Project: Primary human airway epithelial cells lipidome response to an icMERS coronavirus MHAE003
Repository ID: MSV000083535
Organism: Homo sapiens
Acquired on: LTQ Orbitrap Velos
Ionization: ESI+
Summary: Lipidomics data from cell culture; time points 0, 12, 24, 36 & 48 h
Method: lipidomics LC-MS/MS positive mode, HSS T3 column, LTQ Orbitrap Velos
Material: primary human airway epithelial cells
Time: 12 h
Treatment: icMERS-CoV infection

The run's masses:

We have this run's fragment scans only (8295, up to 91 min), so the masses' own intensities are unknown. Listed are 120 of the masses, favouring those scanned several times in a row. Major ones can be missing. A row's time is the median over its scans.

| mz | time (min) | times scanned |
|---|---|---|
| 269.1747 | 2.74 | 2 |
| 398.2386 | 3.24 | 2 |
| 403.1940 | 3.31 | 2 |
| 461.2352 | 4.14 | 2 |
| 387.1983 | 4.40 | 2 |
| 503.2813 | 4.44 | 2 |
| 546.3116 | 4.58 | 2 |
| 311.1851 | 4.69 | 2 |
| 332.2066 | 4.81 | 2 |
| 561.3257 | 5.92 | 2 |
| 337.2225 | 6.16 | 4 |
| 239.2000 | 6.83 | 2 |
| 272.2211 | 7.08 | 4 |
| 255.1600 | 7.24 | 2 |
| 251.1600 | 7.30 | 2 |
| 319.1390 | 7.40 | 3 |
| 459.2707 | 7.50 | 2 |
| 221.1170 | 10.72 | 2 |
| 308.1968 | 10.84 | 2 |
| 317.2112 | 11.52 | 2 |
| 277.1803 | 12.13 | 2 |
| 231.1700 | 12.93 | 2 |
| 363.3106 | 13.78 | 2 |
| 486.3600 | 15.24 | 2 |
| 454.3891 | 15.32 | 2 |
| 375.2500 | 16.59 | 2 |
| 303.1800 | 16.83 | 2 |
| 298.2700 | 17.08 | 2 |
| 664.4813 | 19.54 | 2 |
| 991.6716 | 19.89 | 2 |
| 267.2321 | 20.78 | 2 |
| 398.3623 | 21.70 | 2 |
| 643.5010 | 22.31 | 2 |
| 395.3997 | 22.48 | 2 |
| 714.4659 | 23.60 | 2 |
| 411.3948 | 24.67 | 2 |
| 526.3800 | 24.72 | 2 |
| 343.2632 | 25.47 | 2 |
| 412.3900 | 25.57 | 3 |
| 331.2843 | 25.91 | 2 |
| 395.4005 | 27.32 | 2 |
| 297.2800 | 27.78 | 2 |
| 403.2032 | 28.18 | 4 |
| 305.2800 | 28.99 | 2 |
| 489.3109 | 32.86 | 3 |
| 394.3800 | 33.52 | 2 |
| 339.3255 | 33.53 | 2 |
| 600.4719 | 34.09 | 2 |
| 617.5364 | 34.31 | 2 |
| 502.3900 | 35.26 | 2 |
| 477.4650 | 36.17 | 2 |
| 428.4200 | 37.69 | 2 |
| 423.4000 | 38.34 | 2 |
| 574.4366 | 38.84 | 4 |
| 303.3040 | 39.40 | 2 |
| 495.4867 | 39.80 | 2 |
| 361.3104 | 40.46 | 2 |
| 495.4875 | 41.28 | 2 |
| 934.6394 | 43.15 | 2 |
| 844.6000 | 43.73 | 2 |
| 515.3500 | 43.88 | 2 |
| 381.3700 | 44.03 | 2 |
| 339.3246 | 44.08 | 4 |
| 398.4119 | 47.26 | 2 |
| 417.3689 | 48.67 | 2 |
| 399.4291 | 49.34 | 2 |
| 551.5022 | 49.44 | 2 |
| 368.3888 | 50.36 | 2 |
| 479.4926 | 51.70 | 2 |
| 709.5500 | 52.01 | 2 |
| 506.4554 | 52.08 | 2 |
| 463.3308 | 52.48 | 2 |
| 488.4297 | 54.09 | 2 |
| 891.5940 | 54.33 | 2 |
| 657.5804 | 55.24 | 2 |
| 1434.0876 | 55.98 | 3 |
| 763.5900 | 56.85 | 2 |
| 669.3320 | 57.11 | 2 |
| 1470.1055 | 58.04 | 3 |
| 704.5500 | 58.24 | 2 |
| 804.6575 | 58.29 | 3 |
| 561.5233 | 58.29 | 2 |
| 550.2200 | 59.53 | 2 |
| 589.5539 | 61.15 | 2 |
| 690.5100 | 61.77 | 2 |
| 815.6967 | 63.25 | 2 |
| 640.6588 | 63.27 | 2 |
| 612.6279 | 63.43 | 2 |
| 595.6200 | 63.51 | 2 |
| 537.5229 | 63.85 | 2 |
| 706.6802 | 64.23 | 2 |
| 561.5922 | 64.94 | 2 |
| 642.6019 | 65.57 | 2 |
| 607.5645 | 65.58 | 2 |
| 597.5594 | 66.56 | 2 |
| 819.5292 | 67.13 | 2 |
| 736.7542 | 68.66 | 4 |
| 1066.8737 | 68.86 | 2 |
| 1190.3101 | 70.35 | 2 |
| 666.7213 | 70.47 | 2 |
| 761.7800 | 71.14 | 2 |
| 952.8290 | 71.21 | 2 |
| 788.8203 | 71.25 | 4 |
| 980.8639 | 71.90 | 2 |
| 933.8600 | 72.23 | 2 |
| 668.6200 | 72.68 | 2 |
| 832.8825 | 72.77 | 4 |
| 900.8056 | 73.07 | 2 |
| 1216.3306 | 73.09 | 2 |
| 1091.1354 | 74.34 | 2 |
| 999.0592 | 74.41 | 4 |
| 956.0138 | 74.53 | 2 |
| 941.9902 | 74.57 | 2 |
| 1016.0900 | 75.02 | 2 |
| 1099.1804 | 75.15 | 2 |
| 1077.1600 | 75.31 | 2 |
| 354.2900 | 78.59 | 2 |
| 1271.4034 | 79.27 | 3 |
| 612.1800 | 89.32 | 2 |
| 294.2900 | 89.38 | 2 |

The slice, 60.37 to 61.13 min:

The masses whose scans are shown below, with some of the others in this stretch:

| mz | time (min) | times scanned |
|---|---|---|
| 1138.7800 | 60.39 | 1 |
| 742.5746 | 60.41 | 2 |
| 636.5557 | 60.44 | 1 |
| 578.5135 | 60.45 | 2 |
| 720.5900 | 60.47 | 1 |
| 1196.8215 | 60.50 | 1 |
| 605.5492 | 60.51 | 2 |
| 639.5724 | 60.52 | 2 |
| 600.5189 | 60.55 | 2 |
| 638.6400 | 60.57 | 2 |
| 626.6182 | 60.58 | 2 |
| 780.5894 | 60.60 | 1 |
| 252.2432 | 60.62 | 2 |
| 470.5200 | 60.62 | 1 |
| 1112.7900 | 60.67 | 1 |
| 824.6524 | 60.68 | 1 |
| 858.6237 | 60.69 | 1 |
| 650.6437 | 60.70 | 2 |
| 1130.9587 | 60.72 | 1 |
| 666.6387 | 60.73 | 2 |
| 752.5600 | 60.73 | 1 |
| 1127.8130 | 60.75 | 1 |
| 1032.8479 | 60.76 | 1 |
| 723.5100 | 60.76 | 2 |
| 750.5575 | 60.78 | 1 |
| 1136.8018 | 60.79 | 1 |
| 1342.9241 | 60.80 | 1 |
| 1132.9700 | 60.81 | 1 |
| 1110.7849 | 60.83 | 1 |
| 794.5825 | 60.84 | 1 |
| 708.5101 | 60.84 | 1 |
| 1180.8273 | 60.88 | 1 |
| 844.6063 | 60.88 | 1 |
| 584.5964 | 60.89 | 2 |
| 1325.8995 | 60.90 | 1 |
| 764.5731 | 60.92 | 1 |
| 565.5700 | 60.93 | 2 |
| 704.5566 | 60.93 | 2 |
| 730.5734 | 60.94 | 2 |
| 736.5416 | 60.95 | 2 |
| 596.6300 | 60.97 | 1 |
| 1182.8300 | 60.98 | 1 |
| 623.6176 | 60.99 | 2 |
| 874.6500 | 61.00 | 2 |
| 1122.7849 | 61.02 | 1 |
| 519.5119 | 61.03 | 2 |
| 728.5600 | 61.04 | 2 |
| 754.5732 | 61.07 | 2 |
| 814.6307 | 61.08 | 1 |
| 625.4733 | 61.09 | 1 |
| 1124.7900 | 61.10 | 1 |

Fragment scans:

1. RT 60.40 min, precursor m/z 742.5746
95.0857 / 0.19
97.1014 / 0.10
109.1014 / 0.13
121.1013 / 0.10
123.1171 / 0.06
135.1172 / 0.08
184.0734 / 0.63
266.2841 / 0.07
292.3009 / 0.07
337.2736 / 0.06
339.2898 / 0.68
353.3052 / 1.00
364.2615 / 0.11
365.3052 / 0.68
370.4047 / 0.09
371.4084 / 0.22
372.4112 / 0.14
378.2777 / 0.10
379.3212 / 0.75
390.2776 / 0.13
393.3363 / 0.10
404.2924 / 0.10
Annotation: Ion formula C42H81NO7P+; adduct and structure open.
Peaks:
  95.0857 = C7H11+
  97.1014 = C7H13+
  109.1014 = C8H13+
  121.1013 = C9H13+
  123.1171 = C9H15+
  135.1172 = C10H15+
  184.0734 = C5H15NO4P+
  266.2841 = C18H36N+
  292.3009 = C20H38N+
  337.2736 = C21H37O3+
  339.2898 = C21H39O3+
  353.3052 = C22H41O3+
  365.3052 = C23H41O3+
  370.4047 = C24H52NO+
  379.3212 = C24H43O3+
  393.3363 = C25H45O3+
  404.2924 = C21H43NO4P+

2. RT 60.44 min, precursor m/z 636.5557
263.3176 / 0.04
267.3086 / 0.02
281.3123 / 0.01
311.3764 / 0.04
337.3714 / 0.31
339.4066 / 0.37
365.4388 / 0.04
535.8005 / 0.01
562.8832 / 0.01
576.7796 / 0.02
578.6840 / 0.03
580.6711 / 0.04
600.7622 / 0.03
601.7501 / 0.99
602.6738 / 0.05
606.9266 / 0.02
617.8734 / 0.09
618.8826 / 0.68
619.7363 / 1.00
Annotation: Reads as inorganic or metal-containing ion.

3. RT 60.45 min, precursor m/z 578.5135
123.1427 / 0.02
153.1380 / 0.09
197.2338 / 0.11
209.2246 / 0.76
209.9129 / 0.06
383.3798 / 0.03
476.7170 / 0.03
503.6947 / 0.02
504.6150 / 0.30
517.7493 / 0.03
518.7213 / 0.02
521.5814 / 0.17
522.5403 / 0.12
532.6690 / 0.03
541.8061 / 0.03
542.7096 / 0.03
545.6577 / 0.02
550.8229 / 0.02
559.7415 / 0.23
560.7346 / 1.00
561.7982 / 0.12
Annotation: Reads as inorganic or metal-containing ion.

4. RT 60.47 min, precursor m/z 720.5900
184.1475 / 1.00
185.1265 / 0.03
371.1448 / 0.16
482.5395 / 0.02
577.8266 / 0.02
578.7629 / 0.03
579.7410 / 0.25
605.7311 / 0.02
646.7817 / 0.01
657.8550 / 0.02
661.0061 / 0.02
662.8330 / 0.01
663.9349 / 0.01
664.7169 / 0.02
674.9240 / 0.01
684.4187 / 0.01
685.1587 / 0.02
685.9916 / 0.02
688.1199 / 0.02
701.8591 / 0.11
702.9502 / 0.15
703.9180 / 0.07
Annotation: Best ion formula, uncertain: C40H83NO7P+. A better scan would help confirm this.

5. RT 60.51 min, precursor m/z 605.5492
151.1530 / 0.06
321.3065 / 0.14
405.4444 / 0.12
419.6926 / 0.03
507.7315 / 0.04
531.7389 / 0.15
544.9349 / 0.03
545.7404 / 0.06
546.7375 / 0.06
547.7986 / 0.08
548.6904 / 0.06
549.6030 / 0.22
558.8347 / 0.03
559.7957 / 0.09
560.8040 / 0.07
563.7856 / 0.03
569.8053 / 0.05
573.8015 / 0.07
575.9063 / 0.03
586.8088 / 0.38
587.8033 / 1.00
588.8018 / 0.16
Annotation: Best ion formula, uncertain: C39H73O4+.

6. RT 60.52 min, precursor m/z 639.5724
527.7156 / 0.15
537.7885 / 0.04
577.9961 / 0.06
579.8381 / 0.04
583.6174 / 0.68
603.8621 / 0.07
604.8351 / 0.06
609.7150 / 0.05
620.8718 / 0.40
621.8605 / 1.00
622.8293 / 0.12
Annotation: Reads as inorganic or metal-containing ion.

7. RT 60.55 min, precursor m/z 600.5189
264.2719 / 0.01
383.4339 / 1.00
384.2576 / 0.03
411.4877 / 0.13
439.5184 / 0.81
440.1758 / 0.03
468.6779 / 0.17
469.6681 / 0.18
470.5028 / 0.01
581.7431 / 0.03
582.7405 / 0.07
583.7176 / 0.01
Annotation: Ion formula C35H70NO6+; adduct and structure open. A better scan would help confirm this.

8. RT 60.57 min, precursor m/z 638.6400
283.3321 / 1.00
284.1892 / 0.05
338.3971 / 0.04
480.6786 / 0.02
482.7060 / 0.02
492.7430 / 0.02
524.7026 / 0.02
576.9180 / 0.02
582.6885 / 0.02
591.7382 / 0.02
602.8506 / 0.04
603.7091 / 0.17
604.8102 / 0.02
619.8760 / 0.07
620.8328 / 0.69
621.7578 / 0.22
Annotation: Reads as inorganic or metal-containing ion.

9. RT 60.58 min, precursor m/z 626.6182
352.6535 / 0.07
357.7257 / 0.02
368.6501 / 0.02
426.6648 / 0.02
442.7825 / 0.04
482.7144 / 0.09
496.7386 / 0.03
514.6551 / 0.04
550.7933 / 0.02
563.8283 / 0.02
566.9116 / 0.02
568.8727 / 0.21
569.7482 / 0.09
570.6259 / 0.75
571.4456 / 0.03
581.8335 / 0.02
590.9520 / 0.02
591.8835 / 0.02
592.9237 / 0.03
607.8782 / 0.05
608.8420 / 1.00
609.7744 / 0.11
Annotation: Reads as inorganic or metal-containing ion.

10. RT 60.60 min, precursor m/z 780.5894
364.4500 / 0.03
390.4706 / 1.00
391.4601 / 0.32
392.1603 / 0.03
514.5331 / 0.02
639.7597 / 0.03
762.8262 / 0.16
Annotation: Best ion formula, uncertain: C45H83NO7P+. Some main peaks are unassigned, so the spectrum may be mixed.

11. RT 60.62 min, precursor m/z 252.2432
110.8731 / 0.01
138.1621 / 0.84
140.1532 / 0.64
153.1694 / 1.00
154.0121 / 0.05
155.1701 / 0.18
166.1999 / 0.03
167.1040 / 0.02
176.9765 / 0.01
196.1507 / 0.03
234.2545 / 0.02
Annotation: Ion formula C15H30N3+; adduct and structure open. A better scan would help confirm this. Some main peaks are unassigned, so the spectrum may be mixed.

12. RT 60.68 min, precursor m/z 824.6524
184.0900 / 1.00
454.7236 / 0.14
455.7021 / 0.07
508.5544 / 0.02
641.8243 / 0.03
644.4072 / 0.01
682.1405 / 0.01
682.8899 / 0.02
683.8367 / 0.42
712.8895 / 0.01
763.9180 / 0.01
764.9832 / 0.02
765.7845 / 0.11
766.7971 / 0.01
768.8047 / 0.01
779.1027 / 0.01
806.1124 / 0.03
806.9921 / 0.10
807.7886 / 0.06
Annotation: Best ion formula, uncertain: C48H91NO7P+. A better scan would help confirm this.

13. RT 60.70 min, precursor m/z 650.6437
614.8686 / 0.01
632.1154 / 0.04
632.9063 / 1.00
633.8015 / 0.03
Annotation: Best ion formula, uncertain: C42H84NO3+. Some main peaks are unassigned, so the spectrum may be mixed.

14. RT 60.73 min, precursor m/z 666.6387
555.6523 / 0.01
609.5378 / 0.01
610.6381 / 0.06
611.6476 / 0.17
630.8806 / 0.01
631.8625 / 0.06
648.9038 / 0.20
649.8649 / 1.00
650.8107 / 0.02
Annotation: Best ion formula, uncertain: C42H84NO4+. Some main peaks are unassigned, so the spectrum may be mixed.

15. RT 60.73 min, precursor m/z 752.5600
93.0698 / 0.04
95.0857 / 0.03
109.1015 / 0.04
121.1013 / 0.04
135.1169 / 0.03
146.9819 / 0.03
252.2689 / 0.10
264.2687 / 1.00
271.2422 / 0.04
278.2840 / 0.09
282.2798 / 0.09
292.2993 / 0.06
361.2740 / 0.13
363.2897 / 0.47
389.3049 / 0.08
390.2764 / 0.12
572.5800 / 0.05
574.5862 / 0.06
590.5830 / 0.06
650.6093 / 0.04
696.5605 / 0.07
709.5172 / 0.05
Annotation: Best ion formula, uncertain: C43H79NO7P+.
Peaks:
  121.1013 = C9H13+
  252.2689 = C17H34N+
  264.2687 = C18H34N+
  278.2840 = C19H36N+
  282.2798 = C18H36NO+
  292.2993 = C20H38N+
  361.2740 = C23H37O3+
  363.2897 = C23H39O3+
  389.3049 = C25H41O3+
  390.2764 = C20H41NO4P+
  572.5800 = C39H74NO+
  709.5172 = C41H74O7P+

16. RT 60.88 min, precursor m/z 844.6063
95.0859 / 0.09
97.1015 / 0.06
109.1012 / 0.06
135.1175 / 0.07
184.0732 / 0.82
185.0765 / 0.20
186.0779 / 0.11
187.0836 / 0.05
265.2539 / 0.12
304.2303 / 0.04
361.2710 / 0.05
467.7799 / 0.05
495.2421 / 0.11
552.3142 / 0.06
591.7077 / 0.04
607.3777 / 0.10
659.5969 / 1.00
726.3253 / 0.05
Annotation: phosphatidylserine; PS 40:2; C46H86NO10P; [M+H]+. Sum composition; the individual chains are not resolved.
Peaks:
  95.0859 = C7H11+
  97.1015 = C7H13+
  109.1012 = C8H13+
  135.1175 = C10H15+
  265.2539 = C18H33O+
  659.5969 = C43H79O4+

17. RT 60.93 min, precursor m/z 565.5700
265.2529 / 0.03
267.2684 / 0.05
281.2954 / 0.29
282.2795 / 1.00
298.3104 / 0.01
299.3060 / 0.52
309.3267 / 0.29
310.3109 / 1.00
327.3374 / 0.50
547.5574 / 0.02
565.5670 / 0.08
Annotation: Likely N-[2-(hexadecanoylamino)ethyl]octadecanamide, CCCCCCCCCCCCCCCCCC(=O)NCCNC(=O)CCCCCCCCCCCCCCC or a close isomer (C36H72N2O2, [M+H]+).
Peaks:
  267.2684 = C18H35O+
  281.2954 = C18H37N2+
  282.2795 = C18H36NO+
  299.3060 = C18H39N2O+
  309.3267 = C20H41N2+
  310.3109 = C20H40NO+
  327.3374 = C20H43N2O+
  565.5670 = precursor

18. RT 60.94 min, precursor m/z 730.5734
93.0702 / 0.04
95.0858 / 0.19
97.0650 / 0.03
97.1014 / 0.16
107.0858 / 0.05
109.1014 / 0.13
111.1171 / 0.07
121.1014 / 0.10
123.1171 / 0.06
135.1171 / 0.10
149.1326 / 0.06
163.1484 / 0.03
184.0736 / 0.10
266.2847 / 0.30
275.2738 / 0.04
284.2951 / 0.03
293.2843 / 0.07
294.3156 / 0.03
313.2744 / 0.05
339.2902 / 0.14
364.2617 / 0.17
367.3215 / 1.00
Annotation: Ion formula C41H81NO7P+; adduct and structure open.
Peaks:
  95.0858 = C7H11+
  97.1014 = C7H13+
  107.0858 = C8H11+
  109.1014 = C8H13+
  111.1171 = C8H15+
  121.1014 = C9H13+
  123.1171 = C9H15+
  135.1171 = C10H15+
  149.1326 = C11H17+
  184.0736 = C5H15NO4P+
  266.2847 = C18H36N+
  293.2843 = C20H37O+
  313.2744 = C19H37O3+
  339.2902 = C21H39O3+
  367.3215 = C23H43O3+

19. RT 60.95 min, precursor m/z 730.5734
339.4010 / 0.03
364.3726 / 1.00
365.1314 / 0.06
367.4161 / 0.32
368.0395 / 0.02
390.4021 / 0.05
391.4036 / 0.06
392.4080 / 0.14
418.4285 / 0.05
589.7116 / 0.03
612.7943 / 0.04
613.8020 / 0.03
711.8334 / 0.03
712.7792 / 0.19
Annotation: Best ion formula, uncertain: C41H81NO7P+.

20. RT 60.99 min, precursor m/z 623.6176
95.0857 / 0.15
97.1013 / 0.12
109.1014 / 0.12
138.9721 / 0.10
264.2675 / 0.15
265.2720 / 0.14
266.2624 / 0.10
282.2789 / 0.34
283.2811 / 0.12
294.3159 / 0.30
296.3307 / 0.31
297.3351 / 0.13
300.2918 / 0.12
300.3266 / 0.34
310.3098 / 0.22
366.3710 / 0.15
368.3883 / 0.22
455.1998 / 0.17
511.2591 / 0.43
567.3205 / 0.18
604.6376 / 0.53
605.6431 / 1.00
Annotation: Small ions: 109.1014 C8H13+, 97.1013 C7H13+, 95.0857 C7H11+.

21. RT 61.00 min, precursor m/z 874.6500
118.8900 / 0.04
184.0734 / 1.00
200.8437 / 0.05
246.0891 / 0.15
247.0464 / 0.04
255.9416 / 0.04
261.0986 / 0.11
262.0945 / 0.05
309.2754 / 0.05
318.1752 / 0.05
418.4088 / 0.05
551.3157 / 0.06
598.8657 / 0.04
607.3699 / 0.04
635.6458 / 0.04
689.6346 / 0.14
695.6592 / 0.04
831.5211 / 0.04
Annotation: Likely the lipid PS 42:1 (C48H92NO10P, [M+H]+).
Peaks:
  184.0734 = C5H15NO4P+
  246.0891 = C10H17NO4P+
  261.0986 = C11H17O7+
  635.6458 = C46H83+

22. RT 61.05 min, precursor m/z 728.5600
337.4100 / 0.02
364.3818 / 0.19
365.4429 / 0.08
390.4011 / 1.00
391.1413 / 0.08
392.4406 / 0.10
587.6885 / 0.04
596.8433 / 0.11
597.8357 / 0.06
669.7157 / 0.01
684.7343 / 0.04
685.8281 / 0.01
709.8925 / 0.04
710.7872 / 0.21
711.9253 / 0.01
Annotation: Ion formula C41H79NO7P+; adduct and structure open. A better scan would help confirm this. Some main peaks are unassigned, so the spectrum may be mixed.

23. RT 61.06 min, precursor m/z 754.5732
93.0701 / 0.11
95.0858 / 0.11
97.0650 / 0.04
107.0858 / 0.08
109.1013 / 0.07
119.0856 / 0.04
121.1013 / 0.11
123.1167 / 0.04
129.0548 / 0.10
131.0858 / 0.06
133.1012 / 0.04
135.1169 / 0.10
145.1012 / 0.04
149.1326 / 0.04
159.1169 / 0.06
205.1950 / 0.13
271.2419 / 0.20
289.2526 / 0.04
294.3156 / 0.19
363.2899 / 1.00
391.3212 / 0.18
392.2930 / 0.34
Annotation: Ion formula C43H81NO7P+; adduct and structure open. Class: Glycerophospholipids.
Peaks:
  93.0701 = C7H9+
  95.0858 = C7H11+
  97.0650 = C6H9O+
  107.0858 = C8H11+
  109.1013 = C8H13+
  119.0856 = C9H11+
  121.1013 = C9H13+
  129.0548 = C6H9O3+
  131.0858 = C10H11+
  135.1169 = C10H15+
  145.1012 = C11H13+
  149.1326 = C11H17+
  159.1169 = C12H15+
  205.1950 = C15H25+
  271.2419 = C20H31+
  289.2526 = C20H33O+
  294.3156 = C20H40N+
  363.2899 = C23H39O3+
  391.3212 = C25H43O3+

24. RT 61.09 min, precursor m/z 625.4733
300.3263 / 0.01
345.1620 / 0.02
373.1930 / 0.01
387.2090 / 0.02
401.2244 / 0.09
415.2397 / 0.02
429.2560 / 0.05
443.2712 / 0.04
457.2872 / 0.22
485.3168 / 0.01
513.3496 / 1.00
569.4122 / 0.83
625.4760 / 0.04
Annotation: Neutral losses: C4H8 to 569.4122. Tentative formulas, best first: C40H66O3P+, score 0.13.

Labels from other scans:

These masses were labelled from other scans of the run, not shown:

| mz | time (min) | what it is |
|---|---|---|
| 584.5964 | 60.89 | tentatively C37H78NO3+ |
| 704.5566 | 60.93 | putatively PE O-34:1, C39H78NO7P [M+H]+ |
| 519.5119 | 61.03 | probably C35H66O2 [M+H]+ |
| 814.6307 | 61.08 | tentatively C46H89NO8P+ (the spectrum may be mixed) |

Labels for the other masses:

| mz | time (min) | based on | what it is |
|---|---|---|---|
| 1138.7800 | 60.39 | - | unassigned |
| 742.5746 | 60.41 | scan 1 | C42H81NO7P+ |
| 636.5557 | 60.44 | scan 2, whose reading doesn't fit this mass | unassigned |
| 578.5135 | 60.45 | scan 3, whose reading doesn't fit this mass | unassigned |
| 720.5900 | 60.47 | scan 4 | tentatively C40H83NO7P+ |
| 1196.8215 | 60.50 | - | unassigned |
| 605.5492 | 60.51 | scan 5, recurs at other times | tentatively C39H73O4+ (perhaps background, or a peak's tail) |
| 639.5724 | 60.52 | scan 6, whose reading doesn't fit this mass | unassigned |
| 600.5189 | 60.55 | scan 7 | probably C35H70NO6+ |
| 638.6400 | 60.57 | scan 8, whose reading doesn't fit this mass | unassigned |
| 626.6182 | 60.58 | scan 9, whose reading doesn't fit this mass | unassigned |
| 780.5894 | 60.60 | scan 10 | tentatively C45H83NO7P+ (the spectrum may be mixed) |
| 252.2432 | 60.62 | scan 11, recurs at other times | probably C15H30N3+ (the spectrum may be mixed) (perhaps background, or a peak's tail) |
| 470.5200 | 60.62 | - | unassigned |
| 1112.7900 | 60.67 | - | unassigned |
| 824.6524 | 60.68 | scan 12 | tentatively C48H91NO7P+ |
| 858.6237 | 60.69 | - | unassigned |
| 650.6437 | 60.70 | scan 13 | tentatively C42H84NO3+ (the spectrum may be mixed) |
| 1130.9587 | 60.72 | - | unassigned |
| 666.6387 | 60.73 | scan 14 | tentatively C42H84NO4+ (the spectrum may be mixed) |
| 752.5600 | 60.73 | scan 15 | tentatively C43H79NO7P+ |
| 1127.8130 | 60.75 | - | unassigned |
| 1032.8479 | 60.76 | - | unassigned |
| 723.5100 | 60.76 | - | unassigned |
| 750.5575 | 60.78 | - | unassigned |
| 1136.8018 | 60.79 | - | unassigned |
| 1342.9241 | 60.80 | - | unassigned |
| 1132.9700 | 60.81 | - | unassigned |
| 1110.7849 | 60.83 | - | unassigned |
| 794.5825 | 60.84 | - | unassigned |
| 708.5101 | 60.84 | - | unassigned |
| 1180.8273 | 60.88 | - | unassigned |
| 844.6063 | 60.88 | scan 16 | PS 40:2, C46H86NO10P [M+H]+ |
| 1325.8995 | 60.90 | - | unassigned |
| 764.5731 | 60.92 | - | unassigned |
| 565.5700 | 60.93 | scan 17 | likely N-[2-(hexadecanoylamino)ethyl]octadecanamide or an isomer, C36H72N2O2 [M+H]+, usually a lab contaminant |
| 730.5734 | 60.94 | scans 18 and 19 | C41H81NO7P+ |
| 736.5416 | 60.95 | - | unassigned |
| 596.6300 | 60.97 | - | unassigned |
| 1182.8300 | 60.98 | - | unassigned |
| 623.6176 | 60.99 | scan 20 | unassigned |
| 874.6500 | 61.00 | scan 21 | likely PS 42:1, C48H92NO10P [M+H]+ |
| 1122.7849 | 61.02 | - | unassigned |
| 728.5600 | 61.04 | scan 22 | probably C41H79NO7P+ (the spectrum may be mixed) |
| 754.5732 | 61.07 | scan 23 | C43H81NO7P+ |
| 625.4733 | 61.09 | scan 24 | unassigned |
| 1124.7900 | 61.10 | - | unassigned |